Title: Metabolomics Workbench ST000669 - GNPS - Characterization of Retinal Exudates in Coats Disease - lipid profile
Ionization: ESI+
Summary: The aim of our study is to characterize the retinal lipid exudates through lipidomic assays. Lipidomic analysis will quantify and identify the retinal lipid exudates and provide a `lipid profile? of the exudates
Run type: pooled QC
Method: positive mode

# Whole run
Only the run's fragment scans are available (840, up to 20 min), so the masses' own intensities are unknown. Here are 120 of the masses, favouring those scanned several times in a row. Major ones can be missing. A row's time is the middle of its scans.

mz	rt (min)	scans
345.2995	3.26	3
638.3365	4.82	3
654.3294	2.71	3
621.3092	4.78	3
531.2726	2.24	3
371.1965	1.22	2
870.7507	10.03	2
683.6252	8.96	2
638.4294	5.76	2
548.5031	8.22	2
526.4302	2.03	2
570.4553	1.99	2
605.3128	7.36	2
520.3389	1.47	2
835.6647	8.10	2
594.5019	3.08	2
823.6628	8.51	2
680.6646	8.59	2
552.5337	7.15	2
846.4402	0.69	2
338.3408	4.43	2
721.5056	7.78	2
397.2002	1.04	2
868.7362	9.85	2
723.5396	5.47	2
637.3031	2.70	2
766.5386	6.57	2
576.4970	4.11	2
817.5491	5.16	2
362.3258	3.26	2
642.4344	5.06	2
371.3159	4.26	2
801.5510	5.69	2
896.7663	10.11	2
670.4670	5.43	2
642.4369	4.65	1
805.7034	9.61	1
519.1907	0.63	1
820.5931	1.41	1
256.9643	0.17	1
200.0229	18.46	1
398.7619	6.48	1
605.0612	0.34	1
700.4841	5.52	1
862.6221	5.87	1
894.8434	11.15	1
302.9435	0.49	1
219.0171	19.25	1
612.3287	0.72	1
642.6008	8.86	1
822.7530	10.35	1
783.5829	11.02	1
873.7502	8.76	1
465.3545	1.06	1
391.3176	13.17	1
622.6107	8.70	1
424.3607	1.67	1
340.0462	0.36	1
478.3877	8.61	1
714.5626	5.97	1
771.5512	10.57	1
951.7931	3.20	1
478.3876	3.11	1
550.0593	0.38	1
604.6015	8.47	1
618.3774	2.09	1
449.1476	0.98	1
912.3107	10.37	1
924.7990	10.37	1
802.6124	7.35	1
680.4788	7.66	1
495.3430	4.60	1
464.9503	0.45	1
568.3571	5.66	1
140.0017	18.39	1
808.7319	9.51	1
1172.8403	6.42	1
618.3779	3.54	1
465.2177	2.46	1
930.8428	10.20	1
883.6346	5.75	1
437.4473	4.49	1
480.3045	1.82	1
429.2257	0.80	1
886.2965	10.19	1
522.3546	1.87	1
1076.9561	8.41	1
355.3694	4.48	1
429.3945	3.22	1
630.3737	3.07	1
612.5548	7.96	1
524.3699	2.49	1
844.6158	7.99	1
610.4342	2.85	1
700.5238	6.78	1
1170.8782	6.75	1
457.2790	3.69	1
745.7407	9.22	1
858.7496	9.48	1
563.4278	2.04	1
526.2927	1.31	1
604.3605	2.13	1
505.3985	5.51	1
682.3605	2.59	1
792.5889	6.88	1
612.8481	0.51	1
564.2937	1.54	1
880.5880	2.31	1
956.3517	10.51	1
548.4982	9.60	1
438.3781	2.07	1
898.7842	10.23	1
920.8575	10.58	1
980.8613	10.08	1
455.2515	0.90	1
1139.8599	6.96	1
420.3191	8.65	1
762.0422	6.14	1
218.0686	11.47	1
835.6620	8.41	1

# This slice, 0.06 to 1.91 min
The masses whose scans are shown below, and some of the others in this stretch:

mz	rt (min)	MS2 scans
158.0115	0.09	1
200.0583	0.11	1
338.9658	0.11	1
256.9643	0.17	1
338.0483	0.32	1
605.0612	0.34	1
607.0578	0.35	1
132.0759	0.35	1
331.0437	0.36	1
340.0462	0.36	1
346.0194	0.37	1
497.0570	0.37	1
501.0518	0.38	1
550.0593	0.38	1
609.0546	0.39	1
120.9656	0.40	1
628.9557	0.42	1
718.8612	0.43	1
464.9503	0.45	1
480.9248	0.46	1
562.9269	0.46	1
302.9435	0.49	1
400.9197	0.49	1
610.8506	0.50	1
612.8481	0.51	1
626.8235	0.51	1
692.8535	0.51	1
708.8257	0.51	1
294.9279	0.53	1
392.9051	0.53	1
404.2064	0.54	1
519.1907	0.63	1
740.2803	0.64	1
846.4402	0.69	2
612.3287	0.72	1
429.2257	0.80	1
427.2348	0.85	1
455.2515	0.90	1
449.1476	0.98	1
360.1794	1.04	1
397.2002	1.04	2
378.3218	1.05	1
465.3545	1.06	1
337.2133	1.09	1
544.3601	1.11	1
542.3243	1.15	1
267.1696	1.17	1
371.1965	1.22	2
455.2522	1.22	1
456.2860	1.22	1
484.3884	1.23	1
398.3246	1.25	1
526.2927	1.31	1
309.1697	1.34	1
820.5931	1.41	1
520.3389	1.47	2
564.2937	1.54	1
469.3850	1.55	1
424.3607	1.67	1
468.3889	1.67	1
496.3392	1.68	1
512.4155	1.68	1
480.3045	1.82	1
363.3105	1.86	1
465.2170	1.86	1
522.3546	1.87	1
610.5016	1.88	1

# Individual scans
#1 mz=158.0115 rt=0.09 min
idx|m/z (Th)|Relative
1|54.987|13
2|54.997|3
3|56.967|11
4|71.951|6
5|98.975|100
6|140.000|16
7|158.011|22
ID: Likely inorganic or metal-containing ion. (p = 0.80)

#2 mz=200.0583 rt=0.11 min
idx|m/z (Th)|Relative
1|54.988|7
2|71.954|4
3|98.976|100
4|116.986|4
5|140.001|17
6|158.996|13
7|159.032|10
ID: Probably not a sample metabolite as such: calcium adduct ion, CaC7H14NO3+. (p = 0.58)

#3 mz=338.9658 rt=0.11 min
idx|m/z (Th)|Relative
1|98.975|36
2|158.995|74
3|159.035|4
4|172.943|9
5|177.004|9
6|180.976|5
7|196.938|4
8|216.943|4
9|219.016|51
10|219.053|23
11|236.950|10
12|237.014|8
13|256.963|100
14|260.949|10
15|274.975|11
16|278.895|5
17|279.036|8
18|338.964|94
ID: Likely inorganic or metal-containing ion. (p = 0.80)

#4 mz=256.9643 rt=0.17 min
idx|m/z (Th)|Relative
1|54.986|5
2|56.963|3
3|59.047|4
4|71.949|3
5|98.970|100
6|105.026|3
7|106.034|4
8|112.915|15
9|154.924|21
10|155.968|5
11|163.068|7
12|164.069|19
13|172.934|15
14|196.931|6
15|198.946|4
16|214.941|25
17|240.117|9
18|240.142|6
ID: Likely inorganic or metal-containing ion. (p = 0.80)

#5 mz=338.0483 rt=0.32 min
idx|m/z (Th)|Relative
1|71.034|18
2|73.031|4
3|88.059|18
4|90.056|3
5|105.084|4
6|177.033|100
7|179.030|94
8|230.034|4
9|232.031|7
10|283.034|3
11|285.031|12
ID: No annotation.

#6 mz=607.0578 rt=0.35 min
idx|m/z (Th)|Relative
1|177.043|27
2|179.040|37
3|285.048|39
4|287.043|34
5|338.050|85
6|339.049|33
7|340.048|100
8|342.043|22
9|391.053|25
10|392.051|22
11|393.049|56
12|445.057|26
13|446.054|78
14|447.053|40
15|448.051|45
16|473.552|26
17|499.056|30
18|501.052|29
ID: Likely inorganic or metal-containing ion. This scan alone may not settle the call. (p = 0.77)

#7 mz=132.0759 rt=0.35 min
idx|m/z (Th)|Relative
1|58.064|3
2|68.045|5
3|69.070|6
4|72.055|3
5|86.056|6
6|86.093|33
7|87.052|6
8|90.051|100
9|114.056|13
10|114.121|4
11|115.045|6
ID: Unassigned.

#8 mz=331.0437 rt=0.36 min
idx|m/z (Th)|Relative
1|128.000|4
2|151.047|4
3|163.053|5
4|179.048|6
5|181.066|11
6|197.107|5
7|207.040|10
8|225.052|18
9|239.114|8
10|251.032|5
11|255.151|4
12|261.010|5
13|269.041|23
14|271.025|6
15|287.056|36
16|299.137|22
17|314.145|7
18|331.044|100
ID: Tentative composition C16H11O8+.

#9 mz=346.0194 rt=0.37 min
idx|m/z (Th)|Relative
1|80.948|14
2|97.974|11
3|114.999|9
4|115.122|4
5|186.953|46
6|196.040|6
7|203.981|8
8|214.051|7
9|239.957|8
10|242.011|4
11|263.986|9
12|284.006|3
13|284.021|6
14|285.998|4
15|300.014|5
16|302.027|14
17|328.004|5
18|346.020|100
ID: Mass differences fit CH2O2 to 300.014. Fragments with one fitting formula: 115.122 C6H15N2+.

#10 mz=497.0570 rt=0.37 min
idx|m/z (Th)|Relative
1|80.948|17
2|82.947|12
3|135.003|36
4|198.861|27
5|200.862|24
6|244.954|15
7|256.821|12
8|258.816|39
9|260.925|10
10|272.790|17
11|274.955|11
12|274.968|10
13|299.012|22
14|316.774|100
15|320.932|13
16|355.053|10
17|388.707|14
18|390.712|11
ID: Likely inorganic or metal-containing ion. (p = 0.80)

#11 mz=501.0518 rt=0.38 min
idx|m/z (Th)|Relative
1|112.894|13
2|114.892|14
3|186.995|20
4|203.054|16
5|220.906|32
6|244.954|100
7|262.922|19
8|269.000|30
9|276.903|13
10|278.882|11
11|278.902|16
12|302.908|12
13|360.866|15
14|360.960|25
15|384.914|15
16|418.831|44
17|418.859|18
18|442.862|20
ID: Likely inorganic or metal-containing ion. (p = 0.80)

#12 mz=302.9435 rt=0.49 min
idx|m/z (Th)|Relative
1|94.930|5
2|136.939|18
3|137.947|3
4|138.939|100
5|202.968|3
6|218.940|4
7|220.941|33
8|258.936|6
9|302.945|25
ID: Likely inorganic or metal-containing ion. (p = 0.80)

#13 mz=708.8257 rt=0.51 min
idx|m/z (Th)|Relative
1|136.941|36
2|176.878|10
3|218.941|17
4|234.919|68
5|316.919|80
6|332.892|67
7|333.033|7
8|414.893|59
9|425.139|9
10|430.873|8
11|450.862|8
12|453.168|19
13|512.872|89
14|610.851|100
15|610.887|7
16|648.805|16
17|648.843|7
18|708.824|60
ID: Mass differences fit C2H4O2 to 648.805, H3PO4 to 610.851.

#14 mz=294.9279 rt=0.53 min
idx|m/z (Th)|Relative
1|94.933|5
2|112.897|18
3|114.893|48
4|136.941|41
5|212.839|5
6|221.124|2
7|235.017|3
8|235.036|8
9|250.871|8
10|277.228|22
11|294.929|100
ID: Likely inorganic or metal-containing ion. (p = 0.80)

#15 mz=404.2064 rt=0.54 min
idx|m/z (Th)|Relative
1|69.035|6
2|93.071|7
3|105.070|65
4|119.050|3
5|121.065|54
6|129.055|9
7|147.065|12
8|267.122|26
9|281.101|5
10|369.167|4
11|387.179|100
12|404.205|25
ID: Ion C22H30NO6+, likely [M+NH4]+ of C22H26O6; structure open. (p = 0.99).
Peak assignments:
- m/z 93.071 C7H9+
- m/z 105.070 C8H9+
- m/z 121.065 C8H9O+
- m/z 129.055 C6H9O3+
- m/z 147.065 C6H11O4+
- m/z 267.122 C14H19O5+ (C8H11NO lost)
- m/z 281.101 C14H17O6+ (C8H13N lost)
- m/z 369.167 C22H25O5+ (H2O + NH3 lost)
- m/z 387.179 C22H27O6+ (NH3 lost)
- m/z 404.205 C22H30NO6+ (precursor)
Chance of each structure for C22H26O6 [M+NH4]+:
- 0.47 Cc1ccc(C2OC3COC(c4ccc(C)cc4)OC3C(C(O)CO)O2)cc1
- 0.06 Cc1cccc(C2OC3COC(c4cccc(C)c4)OC3C(C(O)CO)O2)c1
- 0.05 Cc1ccccc1C1OC2COC(c3ccccc3C)OC2C(C(O)CO)O1
- 0.04 Cc1ccc(C2OCC(C3OC(c4ccc(C)cc4)OC3C(O)CO)O2)cc1
- 0.38 something else

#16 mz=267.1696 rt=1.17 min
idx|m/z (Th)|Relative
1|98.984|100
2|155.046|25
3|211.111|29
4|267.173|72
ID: Likely Tributyl phosphate, CCCCOP(=O)(OCCCC)OCCCC (C12H27O4P, [M+H]+). (p = 0.78). Likely class: Organic phosphoric acids and derivatives.
Peak assignments:
- m/z 98.984 H4O4P+ (C12H24 lost)
- m/z 155.046 C4H12O4P+ (C8H16 lost)
- m/z 267.173 C12H28O4P+ (precursor)
Chance of each structure for C12H27O4P [M+H]+:
- 0.78 Tributyl phosphate, CCCCOP(=O)(OCCCC)OCCCC
- 0.06 Triisobutyl phosphate, CC(C)COP(=O)(OCC(C)C)OCC(C)C
- 0.16 something else

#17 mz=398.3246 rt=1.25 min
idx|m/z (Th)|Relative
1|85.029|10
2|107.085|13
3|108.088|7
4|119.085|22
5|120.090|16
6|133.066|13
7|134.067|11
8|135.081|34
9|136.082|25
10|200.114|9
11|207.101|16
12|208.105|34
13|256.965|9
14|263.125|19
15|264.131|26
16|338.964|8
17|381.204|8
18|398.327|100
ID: Tentative composition C23H44NO4+.

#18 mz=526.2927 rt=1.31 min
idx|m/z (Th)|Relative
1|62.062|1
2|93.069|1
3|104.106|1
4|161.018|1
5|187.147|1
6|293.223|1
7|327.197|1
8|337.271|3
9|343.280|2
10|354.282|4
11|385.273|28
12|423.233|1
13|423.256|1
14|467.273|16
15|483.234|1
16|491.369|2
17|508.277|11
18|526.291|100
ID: lysophosphatidylethanolamine; LPE 22:6; C27H44NO7P; [M+H]+. The chain is known only by its carbons and double bonds.
Peak assignments:
- m/z 187.147 C14H19+
- m/z 293.223 C15H34O3P+
- m/z 327.197 C21H27O3+
- m/z 337.271 C21H37O3+ (C6H8NO4P lost)
- m/z 385.273 C25H37O3+ (C2H8NO4P lost)
- m/z 423.256 C27H35O4+
- m/z 526.291 C27H45NO7P+ (precursor)

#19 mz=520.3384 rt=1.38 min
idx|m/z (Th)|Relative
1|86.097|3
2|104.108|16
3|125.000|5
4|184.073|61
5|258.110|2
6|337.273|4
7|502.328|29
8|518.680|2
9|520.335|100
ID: [M+H]+ of LPC 18:2, C26H50NO7P (rule-based lipid annotation). The chain is known only by its carbons and double bonds.
Peak assignments:
- m/z 86.097 C5H12N+
- m/z 104.108 C5H14NO+
- m/z 125.000 C2H6O4P+
- m/z 184.073 C5H15NO4P+
- m/z 337.273 C21H37O3+ (C5H14NO4P lost)
- m/z 502.328 C26H49NO6P+ (H2O lost)
- m/z 520.335 C26H51NO7P+ (precursor)

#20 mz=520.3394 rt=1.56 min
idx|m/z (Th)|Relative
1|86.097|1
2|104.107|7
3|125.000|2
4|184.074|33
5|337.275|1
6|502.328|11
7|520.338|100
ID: Fragments are those of a lysophosphatidylcholine. Mass fits LPC 18:2, C26H50NO7P, as [M+H]+.
Peak assignments:
- m/z 104.107 C5H14NO+
- m/z 125.000 C2H6O4P+
- m/z 184.074 C5H15NO4P+
- m/z 337.275 C21H37O3+ (C5H14NO4P lost)
- m/z 502.328 C26H49NO6P+ (H2O lost)
- m/z 520.338 C26H51NO7P+ (precursor)

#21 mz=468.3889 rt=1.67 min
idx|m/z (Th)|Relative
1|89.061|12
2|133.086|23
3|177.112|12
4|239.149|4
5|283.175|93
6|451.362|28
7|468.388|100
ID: Ion C24H54NO7+, likely [M+NH4]+ of C24H50O7; structure open. (p = 0.98).
Peak assignments:
- m/z 239.149 C10H23O6+
- m/z 283.175 C12H27O7+ (C12H27N lost)
- m/z 451.362 C24H51O7+ (NH3 lost)
- m/z 468.388 C24H54NO7+ (precursor)
Chance of each structure for C24H50O7 [M+NH4]+:
- 0.45 Hexaethylene glycol monododecyl ether, CCCCCCCCCCCCOCCOCCOCCOCCOCCOCCO
- 0.04 CCCCCCCCCCC(C)OCCOCCOCCOCCOCCOCCO (in silico)
- 0.03 CCCCCCCC(CCCC)OCCOCCOCCOCCOCCOCCO
- 0.48 something else

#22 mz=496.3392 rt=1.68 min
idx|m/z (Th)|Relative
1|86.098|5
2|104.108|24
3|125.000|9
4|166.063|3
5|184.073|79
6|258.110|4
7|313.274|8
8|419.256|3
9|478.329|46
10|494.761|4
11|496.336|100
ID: [M+H]+ of LPC 16:0, C24H50NO7P (rule-based lipid annotation).
Peak assignments:
- m/z 86.098 C5H12N+
- m/z 104.108 C5H14NO+
- m/z 125.000 C2H6O4P+
- m/z 166.063 C5H13NO3P+
- m/z 184.073 C5H15NO4P+
- m/z 313.274 C19H37O3+ (C5H14NO4P lost)
- m/z 478.329 C24H49NO6P+ (H2O lost)
- m/z 496.336 C24H51NO7P+ (precursor)

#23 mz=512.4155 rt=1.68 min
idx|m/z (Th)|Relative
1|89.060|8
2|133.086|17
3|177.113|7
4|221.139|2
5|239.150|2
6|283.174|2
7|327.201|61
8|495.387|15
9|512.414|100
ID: Ion C26H58NO8+, likely [M+NH4]+ of C26H54O8; structure open. (p = 0.97).
Peak assignments:
- m/z 89.060 C4H9O2+
- m/z 133.086 C6H13O3+
- m/z 177.113 C8H17O4+
- m/z 327.201 C14H31O8+ (C12H27N lost)
- m/z 495.387 C26H55O8+ (NH3 lost)
- m/z 512.414 C26H58NO8+ (precursor)
Chance of each structure for C26H54O8 [M+NH4]+:
- 0.18 Dodecylheptaglycol, CCCCCCCCCCCCOCCOCCOCCOCCOCCOCCOCCO
- 0.07 CCCCCCCCCCC(C)OCCOCCOCCOCCOCCOCCOCCO (in silico)
- 0.06 CCCCCCCC(CCCC)OCCOCCOCCOCCOCCOCCOCCO
- 0.69 something else

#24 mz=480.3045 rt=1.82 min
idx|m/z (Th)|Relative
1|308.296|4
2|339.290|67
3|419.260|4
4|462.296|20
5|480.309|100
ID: [M+H]+ of LPE 18:1, C23H46NO7P (rule-based lipid annotation).
Peak assignments:
- m/z 308.296 C20H38NO+ (C3H9O6P lost)
- m/z 339.290 C21H39O3+ (C2H8NO4P lost)
- m/z 462.296 C23H45NO6P+ (H2O lost)
- m/z 480.309 C23H47NO7P+ (precursor)

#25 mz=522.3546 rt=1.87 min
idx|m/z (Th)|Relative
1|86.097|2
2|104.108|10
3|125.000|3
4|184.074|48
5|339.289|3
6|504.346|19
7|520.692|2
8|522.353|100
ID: [M+H]+ of LPC 18:1, C26H52NO7P (rule-based lipid annotation).
Peak assignments:
- m/z 104.108 C5H14NO+
- m/z 125.000 C2H6O4P+
- m/z 184.074 C5H15NO4P+
- m/z 339.289 C21H39O3+ (C5H14NO4P lost)
- m/z 504.346 C26H51NO6P+ (H2O lost)
- m/z 522.353 C26H53NO7P+ (precursor)

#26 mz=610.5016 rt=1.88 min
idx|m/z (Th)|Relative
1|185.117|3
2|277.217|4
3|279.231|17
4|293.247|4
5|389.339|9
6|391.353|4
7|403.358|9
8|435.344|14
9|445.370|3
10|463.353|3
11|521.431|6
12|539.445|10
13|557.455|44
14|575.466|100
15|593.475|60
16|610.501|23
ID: Ion C36H68NO6+, likely [M+NH4]+ of C36H64O6; structure open. (p = 0.97).
Peak assignments:
- m/z 279.231 C18H31O2+
- m/z 389.339 C26H45O2+
- m/z 403.358 C27H47O2+
- m/z 435.344 C27H47O4+ (C9H21NO2 lost)
- m/z 539.445 C36H59O3+
- m/z 557.455 C36H61O4+ (2 H2O + NH3 lost)
- m/z 575.466 C36H63O5+ (H2O + NH3 lost)
- m/z 593.475 C36H65O6+ (NH3 lost)
- m/z 610.501 C36H68NO6+ (precursor)

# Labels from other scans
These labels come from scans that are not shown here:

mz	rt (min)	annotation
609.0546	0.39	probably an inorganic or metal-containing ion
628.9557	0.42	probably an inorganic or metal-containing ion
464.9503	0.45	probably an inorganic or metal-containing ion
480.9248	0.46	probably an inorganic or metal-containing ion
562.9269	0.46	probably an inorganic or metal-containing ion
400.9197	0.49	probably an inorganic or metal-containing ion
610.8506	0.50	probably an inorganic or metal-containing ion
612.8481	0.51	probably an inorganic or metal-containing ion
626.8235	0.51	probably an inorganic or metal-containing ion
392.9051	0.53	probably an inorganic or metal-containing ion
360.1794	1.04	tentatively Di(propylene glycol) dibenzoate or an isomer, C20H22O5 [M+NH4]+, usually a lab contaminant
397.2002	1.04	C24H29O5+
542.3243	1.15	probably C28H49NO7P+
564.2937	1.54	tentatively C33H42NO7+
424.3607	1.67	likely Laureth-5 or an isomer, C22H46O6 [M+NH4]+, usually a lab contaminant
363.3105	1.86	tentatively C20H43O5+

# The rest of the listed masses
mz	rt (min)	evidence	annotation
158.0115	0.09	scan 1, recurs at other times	probably an inorganic or metal-containing ion (perhaps background, or a peak's tail)
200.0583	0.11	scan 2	probably a calcium adduct ion
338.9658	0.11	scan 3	probably an inorganic or metal-containing ion
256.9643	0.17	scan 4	probably an inorganic or metal-containing ion
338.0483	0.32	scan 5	not assigned
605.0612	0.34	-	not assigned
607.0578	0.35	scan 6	probably an inorganic or metal-containing ion
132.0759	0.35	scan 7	not assigned
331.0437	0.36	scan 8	tentatively C16H11O8+
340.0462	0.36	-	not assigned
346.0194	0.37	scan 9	not assigned
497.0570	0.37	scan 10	probably an inorganic or metal-containing ion
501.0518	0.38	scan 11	probably an inorganic or metal-containing ion
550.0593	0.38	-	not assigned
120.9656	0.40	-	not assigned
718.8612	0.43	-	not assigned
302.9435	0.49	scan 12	probably an inorganic or metal-containing ion
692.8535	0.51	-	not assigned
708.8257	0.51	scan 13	not assigned
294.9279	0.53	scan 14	probably an inorganic or metal-containing ion
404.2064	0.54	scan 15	probably C22H26O6 [M+NH4]+
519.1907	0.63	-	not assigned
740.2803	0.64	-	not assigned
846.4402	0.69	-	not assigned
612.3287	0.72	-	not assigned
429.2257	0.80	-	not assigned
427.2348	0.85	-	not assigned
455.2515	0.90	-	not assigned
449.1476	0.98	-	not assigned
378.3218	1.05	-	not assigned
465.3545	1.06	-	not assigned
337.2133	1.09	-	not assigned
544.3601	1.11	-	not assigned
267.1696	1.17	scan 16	likely Tributyl phosphate, C12H27O4P [M+H]+, usually a lab contaminant
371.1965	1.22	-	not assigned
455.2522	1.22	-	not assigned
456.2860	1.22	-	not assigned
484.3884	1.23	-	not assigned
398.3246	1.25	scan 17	tentatively C23H44NO4+
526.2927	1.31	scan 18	LPE 22:6, C27H44NO7P [M+H]+
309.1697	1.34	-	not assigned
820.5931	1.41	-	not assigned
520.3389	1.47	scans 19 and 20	LPC 18:2, C26H50NO7P [M+H]+
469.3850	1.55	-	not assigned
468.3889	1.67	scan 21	probably C24H50O7 [M+NH4]+
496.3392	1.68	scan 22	LPC 16:0, C24H50NO7P [M+H]+
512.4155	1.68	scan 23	probably C26H54O8 [M+NH4]+
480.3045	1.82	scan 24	LPE 18:1, C23H46NO7P [M+H]+
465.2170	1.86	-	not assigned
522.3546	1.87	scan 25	LPC 18:1, C26H52NO7P [M+H]+
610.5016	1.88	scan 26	probably C36H64O6 [M+NH4]+